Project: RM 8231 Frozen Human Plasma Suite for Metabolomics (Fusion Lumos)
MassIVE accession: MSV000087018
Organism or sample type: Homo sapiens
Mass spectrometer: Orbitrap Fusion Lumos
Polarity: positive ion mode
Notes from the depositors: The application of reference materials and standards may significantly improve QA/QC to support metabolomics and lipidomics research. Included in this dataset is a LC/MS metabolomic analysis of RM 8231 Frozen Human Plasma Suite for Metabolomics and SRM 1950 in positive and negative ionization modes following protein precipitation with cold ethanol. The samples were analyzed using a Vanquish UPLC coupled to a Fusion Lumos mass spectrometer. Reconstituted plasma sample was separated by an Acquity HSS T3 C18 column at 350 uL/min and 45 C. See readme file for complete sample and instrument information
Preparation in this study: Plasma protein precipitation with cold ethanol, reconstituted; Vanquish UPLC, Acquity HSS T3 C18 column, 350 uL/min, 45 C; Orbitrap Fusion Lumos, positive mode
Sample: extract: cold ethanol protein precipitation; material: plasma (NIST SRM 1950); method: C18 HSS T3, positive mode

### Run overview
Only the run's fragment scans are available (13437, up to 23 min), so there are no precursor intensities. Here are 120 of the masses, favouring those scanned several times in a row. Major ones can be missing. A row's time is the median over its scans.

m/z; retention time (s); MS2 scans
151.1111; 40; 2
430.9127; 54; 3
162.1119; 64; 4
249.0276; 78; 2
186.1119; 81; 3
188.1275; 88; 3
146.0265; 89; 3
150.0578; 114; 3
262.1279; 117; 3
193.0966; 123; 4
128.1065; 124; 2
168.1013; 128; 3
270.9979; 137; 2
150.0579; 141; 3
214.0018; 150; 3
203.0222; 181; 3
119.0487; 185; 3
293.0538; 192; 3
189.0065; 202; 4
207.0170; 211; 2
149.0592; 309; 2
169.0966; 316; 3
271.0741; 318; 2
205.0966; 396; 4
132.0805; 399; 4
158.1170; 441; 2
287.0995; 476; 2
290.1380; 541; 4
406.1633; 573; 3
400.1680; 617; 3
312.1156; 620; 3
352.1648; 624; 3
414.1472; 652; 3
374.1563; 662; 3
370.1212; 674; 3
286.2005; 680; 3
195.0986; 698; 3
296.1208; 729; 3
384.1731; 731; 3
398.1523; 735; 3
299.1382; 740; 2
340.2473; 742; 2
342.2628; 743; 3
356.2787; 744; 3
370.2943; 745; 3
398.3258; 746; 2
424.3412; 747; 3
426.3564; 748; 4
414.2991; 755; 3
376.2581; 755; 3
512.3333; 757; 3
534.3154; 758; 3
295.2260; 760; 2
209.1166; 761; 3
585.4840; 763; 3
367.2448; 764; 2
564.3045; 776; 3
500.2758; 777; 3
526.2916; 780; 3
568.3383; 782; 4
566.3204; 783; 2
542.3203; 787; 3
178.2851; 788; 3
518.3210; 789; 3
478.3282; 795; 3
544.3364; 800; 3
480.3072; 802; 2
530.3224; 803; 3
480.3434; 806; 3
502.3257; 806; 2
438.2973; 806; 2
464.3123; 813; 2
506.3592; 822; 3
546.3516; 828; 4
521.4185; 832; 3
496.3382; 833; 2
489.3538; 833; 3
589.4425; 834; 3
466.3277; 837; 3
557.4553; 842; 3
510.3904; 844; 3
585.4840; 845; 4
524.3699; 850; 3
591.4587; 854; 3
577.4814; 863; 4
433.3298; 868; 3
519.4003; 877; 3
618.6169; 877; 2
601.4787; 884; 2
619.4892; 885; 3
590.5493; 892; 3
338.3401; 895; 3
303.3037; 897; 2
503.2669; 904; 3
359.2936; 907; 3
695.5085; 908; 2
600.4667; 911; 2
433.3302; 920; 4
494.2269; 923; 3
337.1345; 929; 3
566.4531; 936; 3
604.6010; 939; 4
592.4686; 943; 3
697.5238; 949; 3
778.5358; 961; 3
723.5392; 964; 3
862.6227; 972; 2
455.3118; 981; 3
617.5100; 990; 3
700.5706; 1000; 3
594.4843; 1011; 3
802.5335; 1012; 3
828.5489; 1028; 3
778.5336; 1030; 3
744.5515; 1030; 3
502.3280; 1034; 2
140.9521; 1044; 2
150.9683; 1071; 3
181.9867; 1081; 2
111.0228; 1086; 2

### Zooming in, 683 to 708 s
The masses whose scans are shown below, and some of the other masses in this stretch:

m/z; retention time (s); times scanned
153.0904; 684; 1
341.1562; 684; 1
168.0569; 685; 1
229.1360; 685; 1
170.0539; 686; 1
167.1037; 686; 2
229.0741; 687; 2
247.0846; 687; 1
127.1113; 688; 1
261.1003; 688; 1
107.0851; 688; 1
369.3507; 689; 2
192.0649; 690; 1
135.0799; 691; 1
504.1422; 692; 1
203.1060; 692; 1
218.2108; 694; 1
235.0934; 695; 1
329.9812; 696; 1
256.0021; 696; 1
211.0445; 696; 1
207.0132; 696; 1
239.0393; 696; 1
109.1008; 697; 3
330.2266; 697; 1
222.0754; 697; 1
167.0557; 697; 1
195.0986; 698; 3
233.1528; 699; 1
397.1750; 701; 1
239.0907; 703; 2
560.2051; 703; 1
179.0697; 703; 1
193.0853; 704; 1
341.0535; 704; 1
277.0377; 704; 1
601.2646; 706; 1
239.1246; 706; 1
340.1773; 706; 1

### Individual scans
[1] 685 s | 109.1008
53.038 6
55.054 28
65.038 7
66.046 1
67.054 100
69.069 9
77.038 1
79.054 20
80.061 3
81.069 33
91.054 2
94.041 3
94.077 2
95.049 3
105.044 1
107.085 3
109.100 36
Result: Composition C8H13+; not identified further. Estimated probability 1.00.
Annotated peaks:
53.038: C4H5+ (loss of C4H8)
55.054: C4H7+ (loss of C4H6)
65.038: C5H5+ (loss of C3H8)
67.054: C5H7+ (loss of C3H6)
69.069: C5H9+ (loss of C3H4)
79.054: C6H7+ (loss of C2H6)
81.069: C6H9+ (loss of C2H4)
109.100: C8H13+ precursor

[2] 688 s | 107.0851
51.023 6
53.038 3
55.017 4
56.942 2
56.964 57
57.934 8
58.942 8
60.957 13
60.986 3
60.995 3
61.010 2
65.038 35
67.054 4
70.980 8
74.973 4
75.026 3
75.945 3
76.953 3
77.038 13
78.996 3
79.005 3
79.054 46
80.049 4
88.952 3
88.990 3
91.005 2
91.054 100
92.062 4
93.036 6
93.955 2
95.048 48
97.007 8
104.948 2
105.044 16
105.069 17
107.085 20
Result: Composition C8H11+; not identified further. May be an in-source fragment. Estimated probability 0.95.
Annotated peaks:
51.023: C4H3+ (loss of C4H8)
65.038: C5H5+ (loss of C3H6)
77.038: C6H5+ (loss of C2H6)
79.054: C6H7+ (loss of C2H4)
91.054: C7H7+ (loss of CH4)
107.085: C8H11+ precursor

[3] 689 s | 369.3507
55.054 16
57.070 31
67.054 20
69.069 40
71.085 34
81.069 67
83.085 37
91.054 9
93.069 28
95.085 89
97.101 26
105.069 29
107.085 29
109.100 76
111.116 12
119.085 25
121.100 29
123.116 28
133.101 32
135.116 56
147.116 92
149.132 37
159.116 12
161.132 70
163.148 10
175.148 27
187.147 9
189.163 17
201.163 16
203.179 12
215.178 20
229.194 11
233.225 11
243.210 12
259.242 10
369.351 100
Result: Composition C27H45+; not identified further. Estimated probability 1.00. Likely class: Steroids and steroid derivatives.
Annotated peaks:
55.054: C4H7+
57.070: C4H9+
67.054: C5H7+
69.069: C5H9+
71.085: C5H11+
81.069: C6H9+
83.085: C6H11+
91.054: C7H7+
93.069: C7H9+
95.085: C7H11+
97.101: C7H13+
105.069: C8H9+
107.085: C8H11+
109.100: C8H13+
111.116: C8H15+
119.085: C9H11+
121.100: C9H13+
123.116: C9H15+
133.101: C10H13+
135.116: C10H15+
147.116: C11H15+
149.132: C11H17+
159.116: C12H15+
161.132: C12H17+
163.148: C12H19+
175.148: C13H19+ (loss of C14H26)
187.147: C14H19+ (loss of C13H26)
189.163: C14H21+ (loss of C13H24)
201.163: C15H21+ (loss of C12H24)
215.178: C16H23+ (loss of C11H22)
229.194: C17H25+ (loss of C10H20)
233.225: C17H29+ (loss of C10H16)
243.210: C18H27+ (loss of C9H18)
369.351: C27H45+ precursor

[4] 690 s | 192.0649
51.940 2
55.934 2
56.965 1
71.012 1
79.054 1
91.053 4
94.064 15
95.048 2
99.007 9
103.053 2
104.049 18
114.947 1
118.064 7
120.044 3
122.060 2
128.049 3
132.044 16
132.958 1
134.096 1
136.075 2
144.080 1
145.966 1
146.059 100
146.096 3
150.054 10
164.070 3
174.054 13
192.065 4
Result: C10H10NO3+; most likely C10H9NO3 as [M+H]+. No structure assigned. Estimated probability 0.87.
Annotated peaks:
94.064: C6H8N+ (loss of C4H2O3)
99.007: C4H3O3+ (loss of C6H7N)
104.049: C7H6N+ (loss of C3H4O3)
118.064: C8H8N+ (loss of C2H2O3)
132.044: C8H6NO+ (loss of C2H4O2)
146.059: C9H8NO+ (loss of CH2O2)
150.054: C8H8NO2+ (loss of C2H2O)
174.054: C10H8NO2+ (loss of H2O)
192.065: C10H10NO3+ precursor

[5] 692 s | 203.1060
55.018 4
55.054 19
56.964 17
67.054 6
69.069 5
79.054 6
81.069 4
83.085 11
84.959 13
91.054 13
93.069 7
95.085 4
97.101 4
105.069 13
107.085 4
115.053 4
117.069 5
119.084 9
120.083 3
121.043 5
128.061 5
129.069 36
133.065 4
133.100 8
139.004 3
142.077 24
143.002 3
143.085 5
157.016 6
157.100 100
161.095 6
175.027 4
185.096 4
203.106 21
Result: Composition C13H15O2+; not identified further. Estimated probability 0.99.
Annotated peaks:
55.054: C4H7+ (loss of C9H8O2)
67.054: C5H7+ (loss of C8H8O2)
69.069: C5H9+ (loss of C8H6O2)
79.054: C6H7+ (loss of C7H8O2)
81.069: C6H9+ (loss of C7H6O2)
83.085: C6H11+ (loss of C7H4O2)
91.054: C7H7+ (loss of C6H8O2)
93.069: C7H9+ (loss of C6H6O2)
95.085: C7H11+ (loss of C6H4O2)
105.069: C8H9+ (loss of C5H6O2)
107.085: C8H11+ (loss of C5H4O2)
115.053: C9H7+ (loss of C4H8O2)
117.069: C9H9+ (loss of C4H6O2)
119.084: C9H11+ (loss of C4H4O2)
129.069: C10H9+ (loss of C3H6O2)
133.100: C10H13+ (loss of C3H2O2)
142.077: C11H10+•
143.085: C11H11+ (loss of C2H4O2)
157.100: C12H13+ (loss of CH2O2)
161.095: C11H13O+ (loss of C2H2O)
203.106: C13H15O2+ precursor

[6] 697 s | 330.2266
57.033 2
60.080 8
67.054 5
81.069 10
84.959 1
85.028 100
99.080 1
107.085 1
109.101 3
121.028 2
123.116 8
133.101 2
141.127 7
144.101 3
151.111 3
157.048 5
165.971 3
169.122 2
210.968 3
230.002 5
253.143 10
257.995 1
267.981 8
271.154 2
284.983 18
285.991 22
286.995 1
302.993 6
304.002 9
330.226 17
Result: Fragments are those of a acylcarnitine. Mass fits CAR 10:1;O, C17H31NO5, as [M+H]+. Only the carbons, unsaturation and extra oxygens of the chain are known.
Annotated peaks:
60.080: C3H10N+
67.054: C5H7+
81.069: C6H9+
85.028: C4H5O2+
123.116: C9H15+
141.127: C9H17O+ (loss of C8H15NO4)
157.048: C7H9O4+ (loss of C10H23NO)
253.143: C14H21O4+
330.226: C17H32NO5+ precursor

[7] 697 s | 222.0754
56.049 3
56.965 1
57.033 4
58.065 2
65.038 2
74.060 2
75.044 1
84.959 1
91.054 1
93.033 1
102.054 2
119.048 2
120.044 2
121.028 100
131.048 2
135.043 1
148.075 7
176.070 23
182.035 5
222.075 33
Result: C11H12NO4+; most likely C11H11NO4 as [M+H]+. No structure assigned. Estimated probability 0.97.
Possible structures for C11H11NO4 [M+H]+ (probability):
Vulnibactin 2, CC1OC(c2ccccc2O)=NC1C(=O)O, p=0.39
CC1(C(=O)O)COC(c2ccccc2O)=N1, p=0.23
not listed, p=0.38
Annotated peaks:
57.033: C3H5O+ (loss of C8H7NO3)
121.028: C7H5O2+ (loss of C4H7NO2)
148.075: C9H10NO+ (loss of C2H2O3)
176.070: C10H10NO2+ (loss of CH2O2)
222.075: C11H12NO4+ precursor

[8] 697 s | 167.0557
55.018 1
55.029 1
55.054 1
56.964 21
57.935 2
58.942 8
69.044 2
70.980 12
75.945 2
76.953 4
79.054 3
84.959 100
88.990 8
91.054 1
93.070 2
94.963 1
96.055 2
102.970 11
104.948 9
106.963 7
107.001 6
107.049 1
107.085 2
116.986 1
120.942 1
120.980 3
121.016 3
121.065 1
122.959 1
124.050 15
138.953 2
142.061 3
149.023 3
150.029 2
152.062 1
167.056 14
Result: Ion formula probably C6H7N4O2+. A better scan would help confirm this. Some main peaks are unassigned, so the spectrum may be mixed.

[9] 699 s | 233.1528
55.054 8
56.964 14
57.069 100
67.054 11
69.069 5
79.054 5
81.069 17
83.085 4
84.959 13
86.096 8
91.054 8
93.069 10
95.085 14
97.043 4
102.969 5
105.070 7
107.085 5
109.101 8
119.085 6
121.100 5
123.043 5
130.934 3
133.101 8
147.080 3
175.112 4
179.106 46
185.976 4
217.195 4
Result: Composition C15H21O2+; not identified further. Estimated probability 0.99.
Annotated peaks:
55.054: C4H7+ (loss of C11H14O2)
57.069: C4H9+ (loss of C11H12O2)
67.054: C5H7+ (loss of C10H14O2)
69.069: C5H9+ (loss of C10H12O2)
79.054: C6H7+ (loss of C9H14O2)
81.069: C6H9+ (loss of C9H12O2)
83.085: C6H11+ (loss of C9H10O2)
91.054: C7H7+ (loss of C8H14O2)
93.069: C7H9+ (loss of C8H12O2)
95.085: C7H11+ (loss of C8H10O2)
105.070: C8H9+ (loss of C7H12O2)
107.085: C8H11+ (loss of C7H10O2)
109.101: C8H13+ (loss of C7H8O2)
119.085: C9H11+ (loss of C6H10O2)
121.100: C9H13+ (loss of C6H8O2)
123.043: C7H7O2+ (loss of C8H14)
133.101: C10H13+ (loss of C5H8O2)
179.106: C11H15O2+ (loss of C4H6)

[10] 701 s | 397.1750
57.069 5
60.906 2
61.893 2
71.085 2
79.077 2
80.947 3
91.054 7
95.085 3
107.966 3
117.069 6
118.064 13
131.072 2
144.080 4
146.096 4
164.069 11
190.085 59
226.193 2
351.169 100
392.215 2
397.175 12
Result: Formula C22H24N2O5, ion [M+H]+. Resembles Benazeprilat (O=C(O)CN1C(=O)C(NC(CCc2ccccc2)C(=O)O)CCc2ccccc21) but not peak for peak; possibly an isomer.
Annotated peaks:
91.054: C7H7+
117.069: C9H9+
118.064: C8H8N+
144.080: C10H10N+
146.096: C10H12N+
164.069: C9H10NO2+
190.085: C11H12NO2+
351.169: C21H23N2O3+ (loss of CH2O2)
397.175: C22H25N2O5+ precursor

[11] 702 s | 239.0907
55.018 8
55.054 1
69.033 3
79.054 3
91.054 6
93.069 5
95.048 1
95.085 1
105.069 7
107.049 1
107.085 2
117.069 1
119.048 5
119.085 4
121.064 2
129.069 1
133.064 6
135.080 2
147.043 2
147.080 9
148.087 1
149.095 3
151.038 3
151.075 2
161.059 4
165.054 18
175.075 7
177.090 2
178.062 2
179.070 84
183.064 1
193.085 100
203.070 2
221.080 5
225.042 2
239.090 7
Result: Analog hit: 7,8-dihydroxy-3,5,7-trimethyl-8H-isochromen-6-one | CC1=CC2=C(C)C(=O)C(C)(O)C(O)C2=CO1 | [M+H]+ | delta +15.9949 | +O. Likely C12H14O5, observed as [M+H]+. The formula is firmer than the structure.
Annotated peaks:
55.018: C3H3O+ (loss of C9H12O4)
79.054: C6H7+ (loss of C6H8O5)
91.054: C7H7+ (loss of C5H8O5)
93.069: C7H9+ (loss of C5H6O5)
95.048: C6H7O+ (loss of C6H8O4)
105.069: C8H9+ (loss of C4H6O5)
107.049: C7H7O+ (loss of C5H8O4)
107.085: C8H11+ (loss of C4H4O5)
117.069: C9H9+ (loss of C3H6O5)
119.048: C8H7O+ (loss of C4H8O4)
119.085: C9H11+ (loss of C3H4O5)
121.064: C8H9O+ (loss of C4H6O4)
129.069: C10H9+ (loss of C2H6O5)
133.064: C9H9O+ (loss of C3H6O4)
135.080: C9H11O+ (loss of C3H4O4)
147.043: C9H7O2+ (loss of C3H8O3)
147.080: C10H11O+ (loss of C2H4O4)
149.095: C10H13O+ (loss of C2H2O4)
151.075: C9H11O2+ (loss of C3H4O3)
161.059: C10H9O2+ (loss of C2H6O3)
175.075: C11H11O2+ (loss of CH2O2 + H2O)
177.090: C11H13O2+ (loss of CH2O3)
179.070: C10H11O3+ (loss of C2H4O2)
193.085: C11H13O3+ (loss of CH2O2)
221.080: C12H13O4+ (loss of H2O)
239.090: C12H15O5+ precursor

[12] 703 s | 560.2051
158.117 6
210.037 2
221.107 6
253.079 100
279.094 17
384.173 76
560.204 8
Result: C27H34N3O8S+; most likely C27H33N3O8S as [M+H]+. No structure assigned. Estimated probability 0.99.
Possible structures for C27H33N3O8S [M+H]+ (probability):
O=C(O)C1OC(OCCOCCN2CCN(C3=Nc4ccccc4Sc4ccccc43)CC2)C(O)C(O)C1O (in silico), p=0.22
O=COC1OC(OCCOCCN2CCN(C3=Nc4ccccc4Sc4ccccc43)CC2)C(O)C(O)C1O, p=0.03
not listed, p=0.75
Annotated peaks:
158.117: C8H16NO2+
253.079: C15H13N2S+
279.094: C17H15N2S+
560.204: C27H34N3O8S+ precursor

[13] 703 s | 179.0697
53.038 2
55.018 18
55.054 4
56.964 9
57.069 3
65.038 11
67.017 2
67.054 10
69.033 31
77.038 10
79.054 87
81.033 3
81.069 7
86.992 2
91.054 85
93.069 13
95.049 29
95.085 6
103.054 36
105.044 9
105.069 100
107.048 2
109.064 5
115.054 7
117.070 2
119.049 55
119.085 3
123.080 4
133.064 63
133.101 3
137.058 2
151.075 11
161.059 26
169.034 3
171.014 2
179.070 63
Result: Composition C10H11O3+; not identified further. May be an in-source fragment. Estimated probability 1.00.
Annotated peaks:
55.018: C3H3O+ (loss of C7H8O2)
65.038: C5H5+ (loss of C5H6O3)
67.054: C5H7+ (loss of C5H4O3)
69.033: C4H5O+ (loss of C6H6O2)
77.038: C6H5+ (loss of C4H6O3)
79.054: C6H7+ (loss of C4H4O3)
81.069: C6H9+ (loss of C4H2O3)
91.054: C7H7+ (loss of C3H4O3)
93.069: C7H9+ (loss of C3H2O3)
95.049: C6H7O+ (loss of C4H4O2)
95.085: C7H11+ (loss of C3O3)
103.054: C8H7+ (loss of C2H4O3)
105.069: C8H9+ (loss of C2H2O3)
109.064: C7H9O+ (loss of C3H2O2)
115.054: C9H7+ (loss of CH2O2 + H2O)
119.049: C8H7O+ (loss of C2H4O2)
133.064: C9H9O+ (loss of CH2O2)
151.075: C9H11O2+ (loss of CO)
161.059: C10H9O2+ (loss of H2O)
179.070: C10H11O3+ precursor

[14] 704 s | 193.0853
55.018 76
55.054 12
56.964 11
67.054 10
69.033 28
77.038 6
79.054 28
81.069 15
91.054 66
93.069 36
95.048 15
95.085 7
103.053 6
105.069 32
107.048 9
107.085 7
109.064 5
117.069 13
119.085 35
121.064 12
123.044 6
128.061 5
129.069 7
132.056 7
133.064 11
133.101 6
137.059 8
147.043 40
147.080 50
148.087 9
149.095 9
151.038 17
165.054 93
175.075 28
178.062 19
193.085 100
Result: Composition C11H13O3+; not identified further. May be an in-source fragment. Estimated probability 0.99.
Annotated peaks:
55.018: C3H3O+ (loss of C8H10O2)
55.054: C4H7+ (loss of C7H6O3)
67.054: C5H7+ (loss of C6H6O3)
69.033: C4H5O+ (loss of C7H8O2)
77.038: C6H5+ (loss of C5H8O3)
79.054: C6H7+ (loss of C5H6O3)
81.069: C6H9+ (loss of C5H4O3)
91.054: C7H7+ (loss of C4H6O3)
93.069: C7H9+ (loss of C4H4O3)
95.048: C6H7O+ (loss of C5H6O2)
95.085: C7H11+ (loss of C4H2O3)
103.053: C8H7+ (loss of C3H6O3)
105.069: C8H9+ (loss of C3H4O3)
107.048: C7H7O+ (loss of C4H6O2)
107.085: C8H11+ (loss of C3H2O3)
109.064: C7H9O+ (loss of C4H4O2)
117.069: C9H9+ (loss of C2H4O3)
119.085: C9H11+ (loss of C2H2O3)
121.064: C8H9O+ (loss of C3H4O2)
123.044: C7H7O2+ (loss of C4H6O)
129.069: C10H9+ (loss of CH2O2 + H2O)
133.064: C9H9O+ (loss of C2H4O2)
137.059: C8H9O2+ (loss of C3H4O)
147.043: C9H7O2+ (loss of C2H6O)
147.080: C10H11O+ (loss of CH2O2)
148.087: C10H12O+•
149.095: C10H13O+ (loss of CO2)
151.038: C8H7O3+ (loss of C3H6)
165.054: C9H9O3+ (loss of C2H4)
175.075: C11H11O2+ (loss of H2O)
178.062: C10H10O3+•
193.085: C11H13O3+ precursor

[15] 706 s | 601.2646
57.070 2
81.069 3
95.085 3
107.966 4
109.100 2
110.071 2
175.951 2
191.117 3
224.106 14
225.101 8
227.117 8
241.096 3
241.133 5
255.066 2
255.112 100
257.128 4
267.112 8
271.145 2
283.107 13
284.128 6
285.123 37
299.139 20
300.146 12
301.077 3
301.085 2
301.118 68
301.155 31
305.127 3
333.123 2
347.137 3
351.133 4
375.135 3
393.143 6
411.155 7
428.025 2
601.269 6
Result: C33H37N4O7+; most likely C33H36N4O7 as [M+H]+. No structure assigned. Estimated probability 0.97.
Annotated peaks:
224.106: C15H14NO+
225.101: C14H13N2O+
227.117: C14H15N2O+
241.133: C15H17N2O+
255.112: C15H15N2O2+
267.112: C16H15N2O2+
299.139: C20H17N3+•
301.155: C20H19N3+•
393.143: C22H21N2O5+
601.269: C33H37N4O7+ precursor

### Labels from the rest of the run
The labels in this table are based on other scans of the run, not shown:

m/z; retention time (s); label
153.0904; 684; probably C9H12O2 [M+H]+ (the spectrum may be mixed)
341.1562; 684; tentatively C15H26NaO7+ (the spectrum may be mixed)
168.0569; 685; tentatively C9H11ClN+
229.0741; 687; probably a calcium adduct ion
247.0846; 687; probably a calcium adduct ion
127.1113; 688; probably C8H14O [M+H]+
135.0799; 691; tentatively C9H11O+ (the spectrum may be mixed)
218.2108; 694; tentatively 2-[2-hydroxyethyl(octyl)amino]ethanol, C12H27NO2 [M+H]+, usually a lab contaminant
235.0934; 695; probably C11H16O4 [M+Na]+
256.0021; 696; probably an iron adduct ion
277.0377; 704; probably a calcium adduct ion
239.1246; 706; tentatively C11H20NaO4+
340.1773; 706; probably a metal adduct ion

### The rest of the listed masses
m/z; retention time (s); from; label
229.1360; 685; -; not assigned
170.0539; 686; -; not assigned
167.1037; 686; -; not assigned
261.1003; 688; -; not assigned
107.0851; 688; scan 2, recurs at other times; probably C8H11+ (perhaps background, or a peak's tail)
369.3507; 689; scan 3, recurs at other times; C27H45+ (perhaps background, or a peak's tail)
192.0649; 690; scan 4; probably C10H9NO3 [M+H]+
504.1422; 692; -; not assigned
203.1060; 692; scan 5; C13H15O2+
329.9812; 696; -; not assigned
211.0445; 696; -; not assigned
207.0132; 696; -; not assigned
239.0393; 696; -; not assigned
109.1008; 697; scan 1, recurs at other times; C8H13+ (perhaps background, or a peak's tail)
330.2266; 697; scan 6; CAR 10:1;O, C17H31NO5 [M+H]+
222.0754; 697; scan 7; probably C11H11NO4 [M+H]+
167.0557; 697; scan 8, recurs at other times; tentatively C6H7N4O2+ (the spectrum may be mixed) (perhaps background, or a peak's tail)
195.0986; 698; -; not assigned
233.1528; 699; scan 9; C15H21O2+
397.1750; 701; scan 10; tentatively Benazeprilat or an isomer, C22H24N2O5 [M+H]+
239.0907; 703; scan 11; probably C12H14O5 [M+H]+
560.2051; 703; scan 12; probably C27H33N3O8S [M+H]+
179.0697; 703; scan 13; C10H11O3+
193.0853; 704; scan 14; C11H13O3+
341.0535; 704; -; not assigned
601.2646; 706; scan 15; probably C33H36N4O7 [M+H]+